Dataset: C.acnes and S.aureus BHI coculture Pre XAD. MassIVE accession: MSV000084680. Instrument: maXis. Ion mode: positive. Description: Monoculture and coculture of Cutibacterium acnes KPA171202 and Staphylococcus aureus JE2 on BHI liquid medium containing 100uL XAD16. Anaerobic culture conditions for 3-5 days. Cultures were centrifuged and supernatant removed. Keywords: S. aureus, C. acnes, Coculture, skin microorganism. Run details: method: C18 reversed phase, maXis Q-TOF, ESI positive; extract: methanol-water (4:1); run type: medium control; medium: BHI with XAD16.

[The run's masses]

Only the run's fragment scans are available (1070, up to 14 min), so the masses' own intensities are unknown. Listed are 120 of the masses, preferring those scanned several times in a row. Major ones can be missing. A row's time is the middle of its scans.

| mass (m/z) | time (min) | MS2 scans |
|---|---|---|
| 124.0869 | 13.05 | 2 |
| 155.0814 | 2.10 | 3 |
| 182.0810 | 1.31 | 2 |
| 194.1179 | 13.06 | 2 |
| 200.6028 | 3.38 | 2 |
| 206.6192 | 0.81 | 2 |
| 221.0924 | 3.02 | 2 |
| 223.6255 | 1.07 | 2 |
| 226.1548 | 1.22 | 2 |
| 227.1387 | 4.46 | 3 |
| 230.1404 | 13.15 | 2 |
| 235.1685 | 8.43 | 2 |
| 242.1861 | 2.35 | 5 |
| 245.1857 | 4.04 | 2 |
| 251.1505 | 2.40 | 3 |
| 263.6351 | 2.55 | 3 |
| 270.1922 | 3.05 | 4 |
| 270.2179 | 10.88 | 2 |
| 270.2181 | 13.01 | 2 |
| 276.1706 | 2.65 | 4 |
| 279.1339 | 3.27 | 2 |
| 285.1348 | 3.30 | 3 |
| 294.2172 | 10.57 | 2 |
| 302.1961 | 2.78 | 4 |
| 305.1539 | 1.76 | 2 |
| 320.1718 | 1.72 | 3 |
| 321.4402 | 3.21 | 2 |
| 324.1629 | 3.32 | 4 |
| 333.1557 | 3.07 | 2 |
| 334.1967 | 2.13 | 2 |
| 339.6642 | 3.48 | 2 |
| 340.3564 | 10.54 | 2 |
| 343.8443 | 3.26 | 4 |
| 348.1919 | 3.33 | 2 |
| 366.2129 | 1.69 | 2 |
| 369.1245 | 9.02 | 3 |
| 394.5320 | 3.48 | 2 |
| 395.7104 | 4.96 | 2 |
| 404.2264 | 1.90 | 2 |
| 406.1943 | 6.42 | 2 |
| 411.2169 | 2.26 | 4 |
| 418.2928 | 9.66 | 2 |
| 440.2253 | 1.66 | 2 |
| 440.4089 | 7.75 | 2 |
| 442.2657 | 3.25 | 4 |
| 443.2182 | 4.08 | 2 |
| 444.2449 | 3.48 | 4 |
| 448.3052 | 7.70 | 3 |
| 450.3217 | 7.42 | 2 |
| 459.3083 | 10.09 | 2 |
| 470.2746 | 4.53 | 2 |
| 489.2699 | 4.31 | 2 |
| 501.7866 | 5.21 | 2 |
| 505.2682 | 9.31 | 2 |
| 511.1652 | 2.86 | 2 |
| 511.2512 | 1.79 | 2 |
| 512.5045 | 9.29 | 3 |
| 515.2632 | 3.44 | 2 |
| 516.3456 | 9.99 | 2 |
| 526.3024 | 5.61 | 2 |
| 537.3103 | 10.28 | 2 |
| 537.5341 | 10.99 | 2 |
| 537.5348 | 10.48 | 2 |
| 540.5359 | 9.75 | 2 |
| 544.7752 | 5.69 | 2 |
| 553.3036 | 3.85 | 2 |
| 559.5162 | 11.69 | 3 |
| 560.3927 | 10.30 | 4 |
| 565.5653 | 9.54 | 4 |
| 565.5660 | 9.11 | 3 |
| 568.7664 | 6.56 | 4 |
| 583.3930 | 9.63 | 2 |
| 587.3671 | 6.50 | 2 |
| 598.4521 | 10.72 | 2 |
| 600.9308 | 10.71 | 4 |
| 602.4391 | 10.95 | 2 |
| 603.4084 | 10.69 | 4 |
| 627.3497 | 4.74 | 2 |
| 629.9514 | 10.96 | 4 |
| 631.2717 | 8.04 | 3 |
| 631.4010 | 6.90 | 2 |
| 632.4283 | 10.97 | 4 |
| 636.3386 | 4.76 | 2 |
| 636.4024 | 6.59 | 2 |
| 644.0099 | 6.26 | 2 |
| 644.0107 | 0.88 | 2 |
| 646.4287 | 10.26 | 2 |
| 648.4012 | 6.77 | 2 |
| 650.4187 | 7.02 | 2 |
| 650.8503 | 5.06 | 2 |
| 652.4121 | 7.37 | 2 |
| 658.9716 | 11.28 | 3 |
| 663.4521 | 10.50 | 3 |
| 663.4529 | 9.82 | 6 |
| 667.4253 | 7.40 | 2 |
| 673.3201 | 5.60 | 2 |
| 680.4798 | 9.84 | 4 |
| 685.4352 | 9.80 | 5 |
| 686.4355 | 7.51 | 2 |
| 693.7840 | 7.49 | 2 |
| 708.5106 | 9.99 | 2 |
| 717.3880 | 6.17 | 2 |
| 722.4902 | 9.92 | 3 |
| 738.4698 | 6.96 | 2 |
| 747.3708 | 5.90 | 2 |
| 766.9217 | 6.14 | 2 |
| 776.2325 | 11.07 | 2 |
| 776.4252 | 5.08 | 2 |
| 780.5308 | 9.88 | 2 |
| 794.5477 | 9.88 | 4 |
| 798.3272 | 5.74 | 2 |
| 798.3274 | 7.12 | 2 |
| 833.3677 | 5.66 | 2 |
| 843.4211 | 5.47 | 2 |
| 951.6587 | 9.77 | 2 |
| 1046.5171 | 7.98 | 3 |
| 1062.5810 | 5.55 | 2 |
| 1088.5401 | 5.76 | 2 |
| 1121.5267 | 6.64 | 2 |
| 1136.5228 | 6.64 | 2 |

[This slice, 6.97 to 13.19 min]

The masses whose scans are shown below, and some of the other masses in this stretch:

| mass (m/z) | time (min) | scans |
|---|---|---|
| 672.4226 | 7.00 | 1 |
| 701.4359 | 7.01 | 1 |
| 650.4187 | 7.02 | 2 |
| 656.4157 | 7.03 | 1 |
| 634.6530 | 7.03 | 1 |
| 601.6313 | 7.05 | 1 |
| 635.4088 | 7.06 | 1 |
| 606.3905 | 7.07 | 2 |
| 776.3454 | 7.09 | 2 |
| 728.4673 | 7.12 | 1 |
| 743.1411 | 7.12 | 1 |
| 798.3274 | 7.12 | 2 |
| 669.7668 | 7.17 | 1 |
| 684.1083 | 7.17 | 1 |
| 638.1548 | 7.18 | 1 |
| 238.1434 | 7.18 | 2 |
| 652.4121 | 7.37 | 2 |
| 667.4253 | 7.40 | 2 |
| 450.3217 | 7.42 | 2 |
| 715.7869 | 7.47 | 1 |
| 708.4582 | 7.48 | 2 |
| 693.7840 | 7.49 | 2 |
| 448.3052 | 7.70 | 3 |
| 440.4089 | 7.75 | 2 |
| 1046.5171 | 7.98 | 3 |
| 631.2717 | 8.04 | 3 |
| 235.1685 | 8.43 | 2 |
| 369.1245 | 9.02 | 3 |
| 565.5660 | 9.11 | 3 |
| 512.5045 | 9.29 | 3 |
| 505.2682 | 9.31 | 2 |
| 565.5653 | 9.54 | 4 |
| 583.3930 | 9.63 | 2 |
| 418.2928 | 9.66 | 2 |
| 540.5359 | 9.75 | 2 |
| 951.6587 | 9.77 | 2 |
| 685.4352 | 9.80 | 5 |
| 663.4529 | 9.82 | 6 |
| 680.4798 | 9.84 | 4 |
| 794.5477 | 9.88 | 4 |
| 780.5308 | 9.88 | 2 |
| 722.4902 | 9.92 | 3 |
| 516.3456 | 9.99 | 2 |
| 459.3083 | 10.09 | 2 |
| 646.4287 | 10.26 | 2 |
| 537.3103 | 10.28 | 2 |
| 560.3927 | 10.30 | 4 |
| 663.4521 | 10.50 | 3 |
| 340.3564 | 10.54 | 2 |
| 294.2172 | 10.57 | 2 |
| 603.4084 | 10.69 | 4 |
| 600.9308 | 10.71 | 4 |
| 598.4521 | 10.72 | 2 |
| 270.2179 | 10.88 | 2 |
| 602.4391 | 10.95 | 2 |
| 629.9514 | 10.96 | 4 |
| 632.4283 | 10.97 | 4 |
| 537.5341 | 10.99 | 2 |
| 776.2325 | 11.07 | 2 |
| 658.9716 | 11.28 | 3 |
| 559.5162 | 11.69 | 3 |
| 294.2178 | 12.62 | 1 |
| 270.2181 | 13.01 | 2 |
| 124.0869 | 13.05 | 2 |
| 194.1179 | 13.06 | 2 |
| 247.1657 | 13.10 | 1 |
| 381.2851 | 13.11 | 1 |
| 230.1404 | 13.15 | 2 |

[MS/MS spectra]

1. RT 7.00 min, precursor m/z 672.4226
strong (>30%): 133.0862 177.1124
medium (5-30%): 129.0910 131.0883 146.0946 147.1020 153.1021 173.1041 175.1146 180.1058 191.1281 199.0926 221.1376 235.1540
Small ions: 147.1020 C7H15O3+.

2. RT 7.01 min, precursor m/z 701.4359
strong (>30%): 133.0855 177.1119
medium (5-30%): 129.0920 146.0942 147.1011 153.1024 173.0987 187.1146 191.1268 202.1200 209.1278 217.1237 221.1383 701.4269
Small ions: 129.0920 C7H13O2+.

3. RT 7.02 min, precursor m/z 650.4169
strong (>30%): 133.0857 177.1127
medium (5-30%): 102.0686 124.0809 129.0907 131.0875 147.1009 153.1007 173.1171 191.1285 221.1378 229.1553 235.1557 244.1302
Not annotated.

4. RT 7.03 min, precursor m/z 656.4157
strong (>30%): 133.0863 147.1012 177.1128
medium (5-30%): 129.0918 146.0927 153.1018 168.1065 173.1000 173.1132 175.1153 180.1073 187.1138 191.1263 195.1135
Small ions: 133.0863 C6H13O3+, 129.0918 C7H13O2+. Commonly read as 133.0863 (polyethylene glycol unit), though other structures fit.

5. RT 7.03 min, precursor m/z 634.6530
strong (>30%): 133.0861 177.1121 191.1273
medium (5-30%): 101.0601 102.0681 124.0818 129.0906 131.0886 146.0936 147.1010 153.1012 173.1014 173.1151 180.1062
Small ions: 101.0601 C5H9O2+.

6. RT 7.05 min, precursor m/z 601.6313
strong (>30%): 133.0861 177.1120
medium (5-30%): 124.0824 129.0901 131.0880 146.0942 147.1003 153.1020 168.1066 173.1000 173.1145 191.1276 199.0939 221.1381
Not annotated.

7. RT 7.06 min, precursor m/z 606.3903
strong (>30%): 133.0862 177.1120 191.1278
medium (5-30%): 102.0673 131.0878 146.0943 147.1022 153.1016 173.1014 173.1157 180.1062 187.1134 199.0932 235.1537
Small ions: 147.1022 C7H15O3+.

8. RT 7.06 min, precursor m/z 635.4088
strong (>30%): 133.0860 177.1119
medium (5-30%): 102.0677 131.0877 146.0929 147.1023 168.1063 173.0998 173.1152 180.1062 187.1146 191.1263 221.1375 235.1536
Small ions: 147.1023 C7H15O3+.

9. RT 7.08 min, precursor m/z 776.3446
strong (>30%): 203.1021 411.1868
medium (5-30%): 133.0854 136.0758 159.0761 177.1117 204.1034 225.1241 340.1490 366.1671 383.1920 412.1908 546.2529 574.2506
C35H50N7O13+; most likely C35H49N7O13 as [M+H]+. No structure assigned. Confidence 0.87.
Fragment ions:
- 133.0854 = C6H13O3+
- 136.0758 = C8H10NO+
- 159.0761 = C6H11N2O3+
- 177.1117 = C8H17O4+
- 203.1021 = C8H15N2O4+
- 225.1241 = C11H17N2O3+

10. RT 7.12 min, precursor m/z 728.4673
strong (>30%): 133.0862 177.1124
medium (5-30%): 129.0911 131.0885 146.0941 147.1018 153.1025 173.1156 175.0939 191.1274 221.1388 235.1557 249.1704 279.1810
Not annotated.

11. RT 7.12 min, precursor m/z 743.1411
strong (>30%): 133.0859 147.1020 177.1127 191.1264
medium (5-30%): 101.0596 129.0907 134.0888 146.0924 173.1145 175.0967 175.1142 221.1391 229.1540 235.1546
Small ions: 147.1020 C7H15O3+.

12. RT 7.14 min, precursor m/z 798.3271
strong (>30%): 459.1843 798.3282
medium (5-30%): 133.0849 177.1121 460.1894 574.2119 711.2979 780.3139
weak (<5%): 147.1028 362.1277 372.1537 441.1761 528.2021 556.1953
Appears at about the same time as scan 9, and together they fit one molecule, C35H49N7O13, as [M+H]+ there and [M+Na]+ here. That would make the ion C35H49N7NaO13+.
Fragment ions:
- 780.3139 = C35H47N7NaO12+ (loss of H2O)
- 798.3282 = C35H49N7NaO13+ precursor

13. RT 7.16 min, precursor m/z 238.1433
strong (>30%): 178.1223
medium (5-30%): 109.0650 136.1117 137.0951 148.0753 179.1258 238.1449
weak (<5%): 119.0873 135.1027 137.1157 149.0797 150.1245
C13H20NO3+; most likely C13H19NO3 as [M+H]+. No structure assigned. Confidence 0.85.
Fragment ions:
- 109.0650 = C7H9O+
- 136.1117 = C9H14N+
- 137.0951 = C9H13O+
- 148.0753 = C9H10NO+ (loss of C4H10O2)
- 178.1223 = C11H16NO+ (loss of C2H4O2)
- 238.1449 = C13H20NO3+ precursor

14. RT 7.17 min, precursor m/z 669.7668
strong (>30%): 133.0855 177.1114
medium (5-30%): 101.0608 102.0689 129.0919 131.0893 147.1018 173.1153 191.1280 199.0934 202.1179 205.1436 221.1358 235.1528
Small ions: 129.0919 C7H13O2+, 101.0608 C5H9O2+.

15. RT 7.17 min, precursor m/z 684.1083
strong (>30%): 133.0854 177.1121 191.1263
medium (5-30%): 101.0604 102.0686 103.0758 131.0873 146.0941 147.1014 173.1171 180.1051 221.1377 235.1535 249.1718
Small ions: 103.0758 C5H11O2+, 101.0604 C5H9O2+.

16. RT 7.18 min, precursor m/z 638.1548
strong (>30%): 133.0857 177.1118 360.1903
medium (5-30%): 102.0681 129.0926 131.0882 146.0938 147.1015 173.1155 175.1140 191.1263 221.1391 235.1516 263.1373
Unknown.

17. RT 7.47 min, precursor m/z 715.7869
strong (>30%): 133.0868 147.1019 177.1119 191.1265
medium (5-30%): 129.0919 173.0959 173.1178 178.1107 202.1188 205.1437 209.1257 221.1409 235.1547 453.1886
Small ions: 173.1178 C9H17O3+, 133.0868 C6H13O3+, 129.0919 C7H13O2+. Commonly read as 133.0868 (polyethylene glycol unit), though other structures fit.

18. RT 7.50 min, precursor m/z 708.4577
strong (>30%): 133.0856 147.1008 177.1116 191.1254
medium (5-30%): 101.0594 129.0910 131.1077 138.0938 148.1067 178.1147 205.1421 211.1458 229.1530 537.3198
Small ions: 131.1077 C7H15O2+.

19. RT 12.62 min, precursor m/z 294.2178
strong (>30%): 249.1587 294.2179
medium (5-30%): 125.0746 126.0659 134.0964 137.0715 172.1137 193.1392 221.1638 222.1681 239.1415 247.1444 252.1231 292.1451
Neutral losses: C2H7N to 249.1587. Small ions: 134.0964 C9H12N+, 126.0659 C5H8N3O+. Ranked ion formulas (unconfirmed): C16H28N3O2+ 0.15.

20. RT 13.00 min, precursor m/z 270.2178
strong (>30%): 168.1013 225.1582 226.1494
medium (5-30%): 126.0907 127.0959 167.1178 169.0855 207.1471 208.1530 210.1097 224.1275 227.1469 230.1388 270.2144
The ion is C14H28N3O2+. This scan alone may not settle the call.

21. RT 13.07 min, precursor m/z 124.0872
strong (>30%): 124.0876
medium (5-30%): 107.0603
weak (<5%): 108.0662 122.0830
C6H10N3+; most likely C6H9N3 as [M+H]+. No structure assigned. Confidence 0.79.
Fragment ions:
- 107.0603 = C6H7N2+ (loss of NH3)
Chance of each structure for C6H9N3 [M+H]+:
- benzene-1,3,5-triamine, Nc1cc(N)cc(N)c1 (0.18)
- benzene-1,2,4-triamine, Nc1ccc(N)c(N)c1 (0.13)
- none of these (0.69)

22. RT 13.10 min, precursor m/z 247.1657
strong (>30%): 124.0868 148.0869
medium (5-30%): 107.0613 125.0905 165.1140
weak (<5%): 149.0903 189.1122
Appears at about the same time as scan 21, and the two masses fit one molecule, C6H9N3, as [M+H]+ there and [2M+H]+ here. So this ion is probably C12H19N6+.
Fragment ions:
- 107.0613 = C6H7N2+
- 124.0868 = C6H10N3+
- 148.0869 = C8H10N3+ (loss of C4H9N3)
- 165.1140 = C8H13N4+ (loss of C4H6N2)
- 189.1122 = C10H13N4+ (loss of C2H6N2)

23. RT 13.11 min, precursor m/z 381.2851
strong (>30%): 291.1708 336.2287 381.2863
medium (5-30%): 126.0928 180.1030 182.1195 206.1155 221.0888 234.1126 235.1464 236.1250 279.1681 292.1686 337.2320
Neutral losses: C2H7N to 336.2287.

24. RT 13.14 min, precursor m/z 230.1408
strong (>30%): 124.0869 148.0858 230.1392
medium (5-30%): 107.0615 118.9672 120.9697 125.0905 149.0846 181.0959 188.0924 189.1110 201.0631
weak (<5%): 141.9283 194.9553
The ion is C12H16N5+. This scan alone may not settle the call.

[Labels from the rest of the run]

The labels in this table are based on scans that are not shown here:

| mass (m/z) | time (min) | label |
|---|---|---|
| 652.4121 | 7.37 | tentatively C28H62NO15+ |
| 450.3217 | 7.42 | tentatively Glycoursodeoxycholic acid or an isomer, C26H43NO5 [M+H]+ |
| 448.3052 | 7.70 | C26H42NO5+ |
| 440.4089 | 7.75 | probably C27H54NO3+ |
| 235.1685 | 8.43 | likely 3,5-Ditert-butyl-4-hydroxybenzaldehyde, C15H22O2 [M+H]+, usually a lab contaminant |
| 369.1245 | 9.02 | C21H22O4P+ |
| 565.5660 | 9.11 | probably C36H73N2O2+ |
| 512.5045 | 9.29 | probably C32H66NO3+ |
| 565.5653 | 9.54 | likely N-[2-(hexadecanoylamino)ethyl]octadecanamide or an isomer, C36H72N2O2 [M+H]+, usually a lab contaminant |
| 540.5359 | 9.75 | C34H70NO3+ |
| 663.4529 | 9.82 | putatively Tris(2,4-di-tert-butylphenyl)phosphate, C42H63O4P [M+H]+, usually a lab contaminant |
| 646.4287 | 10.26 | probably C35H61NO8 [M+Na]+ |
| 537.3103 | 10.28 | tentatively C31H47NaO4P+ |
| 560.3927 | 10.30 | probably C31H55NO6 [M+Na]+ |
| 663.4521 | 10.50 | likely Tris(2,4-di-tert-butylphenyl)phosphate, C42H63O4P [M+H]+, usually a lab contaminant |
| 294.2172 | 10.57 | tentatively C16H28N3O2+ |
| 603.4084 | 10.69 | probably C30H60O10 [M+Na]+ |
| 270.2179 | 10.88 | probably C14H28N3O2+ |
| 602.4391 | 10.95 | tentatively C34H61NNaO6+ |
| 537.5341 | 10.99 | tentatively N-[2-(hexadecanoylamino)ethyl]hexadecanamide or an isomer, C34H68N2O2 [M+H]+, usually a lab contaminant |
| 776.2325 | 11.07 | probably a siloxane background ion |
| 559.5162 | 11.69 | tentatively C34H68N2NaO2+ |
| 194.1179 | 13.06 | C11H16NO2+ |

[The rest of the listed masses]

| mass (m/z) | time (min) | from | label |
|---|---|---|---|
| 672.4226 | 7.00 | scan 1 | unknown |
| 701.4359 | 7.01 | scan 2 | unknown |
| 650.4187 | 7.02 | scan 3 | unknown |
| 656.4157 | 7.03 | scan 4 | unknown |
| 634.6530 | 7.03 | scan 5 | unknown |
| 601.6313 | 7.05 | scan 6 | unknown |
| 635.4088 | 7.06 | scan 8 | unknown |
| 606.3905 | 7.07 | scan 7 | unknown |
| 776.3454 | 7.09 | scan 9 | probably C35H49N7O13 [M+H]+ |
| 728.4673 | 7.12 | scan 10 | unknown |
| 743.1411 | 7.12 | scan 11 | unknown |
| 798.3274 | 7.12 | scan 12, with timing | probably [M+Na]+ of the molecule that gives 776.3454 (C35H49N7O13) |
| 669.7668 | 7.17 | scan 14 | unknown |
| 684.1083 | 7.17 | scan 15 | unknown |
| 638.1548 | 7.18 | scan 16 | unknown |
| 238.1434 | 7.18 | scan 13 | probably C13H19NO3 [M+H]+ |
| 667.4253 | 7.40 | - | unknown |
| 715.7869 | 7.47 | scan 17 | unknown |
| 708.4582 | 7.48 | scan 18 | unknown |
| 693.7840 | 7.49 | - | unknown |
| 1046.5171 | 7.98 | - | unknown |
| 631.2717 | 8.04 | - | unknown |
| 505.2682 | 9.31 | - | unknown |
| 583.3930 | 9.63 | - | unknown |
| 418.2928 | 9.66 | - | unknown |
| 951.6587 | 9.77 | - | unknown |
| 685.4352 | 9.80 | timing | probably [M+Na]+ of the molecule that gives 663.4529 (putatively Tris(2,4-di-tert-butylphenyl)phosphate), usually a lab contaminant |
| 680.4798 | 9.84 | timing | probably [M+NH4]+ of the molecule that gives 663.4529 (putatively Tris(2,4-di-tert-butylphenyl)phosphate), usually a lab contaminant |
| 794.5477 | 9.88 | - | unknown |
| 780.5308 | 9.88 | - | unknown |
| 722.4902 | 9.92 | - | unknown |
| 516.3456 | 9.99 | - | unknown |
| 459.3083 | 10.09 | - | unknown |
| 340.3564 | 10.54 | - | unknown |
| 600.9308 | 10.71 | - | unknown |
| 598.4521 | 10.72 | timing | probably [M+NH4]+ of the molecule that gives 603.4084 (C30H60O10) |
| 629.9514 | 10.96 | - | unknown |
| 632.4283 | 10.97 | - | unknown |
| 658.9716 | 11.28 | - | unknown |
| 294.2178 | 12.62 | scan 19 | unknown |
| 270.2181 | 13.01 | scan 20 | probably C14H28N3O2+ |
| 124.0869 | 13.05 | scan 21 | probably C6H9N3 [M+H]+ |
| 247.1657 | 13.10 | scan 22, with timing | probably [2M+H]+ of the molecule that gives 124.0869 (C6H9N3) |
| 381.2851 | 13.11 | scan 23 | unknown |
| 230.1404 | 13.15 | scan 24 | probably C12H16N5+ |

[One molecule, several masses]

- At 7.09 min, 2 masses probably come from one molecule, C35H49N7O13: 776.3454 [M+H]+ and 798.3274 [M+Na]+.
- At 9.82 min, 3 masses probably come from one molecule, putatively Tris(2,4-di-tert-butylphenyl)phosphate (C42H63O4P), usually a lab contaminant: 663.4529 [M+H]+, 685.4352 [M+Na]+ and 680.4798 [M+NH4]+.
- At 10.69 min, 2 masses probably come from one molecule, C30H60O10: 603.4084 [M+Na]+ and 598.4521 [M+NH4]+.
- At 13.05 min, 2 masses probably come from one molecule, C6H9N3: 124.0869 [M+H]+ and 247.1657 [2M+H]+.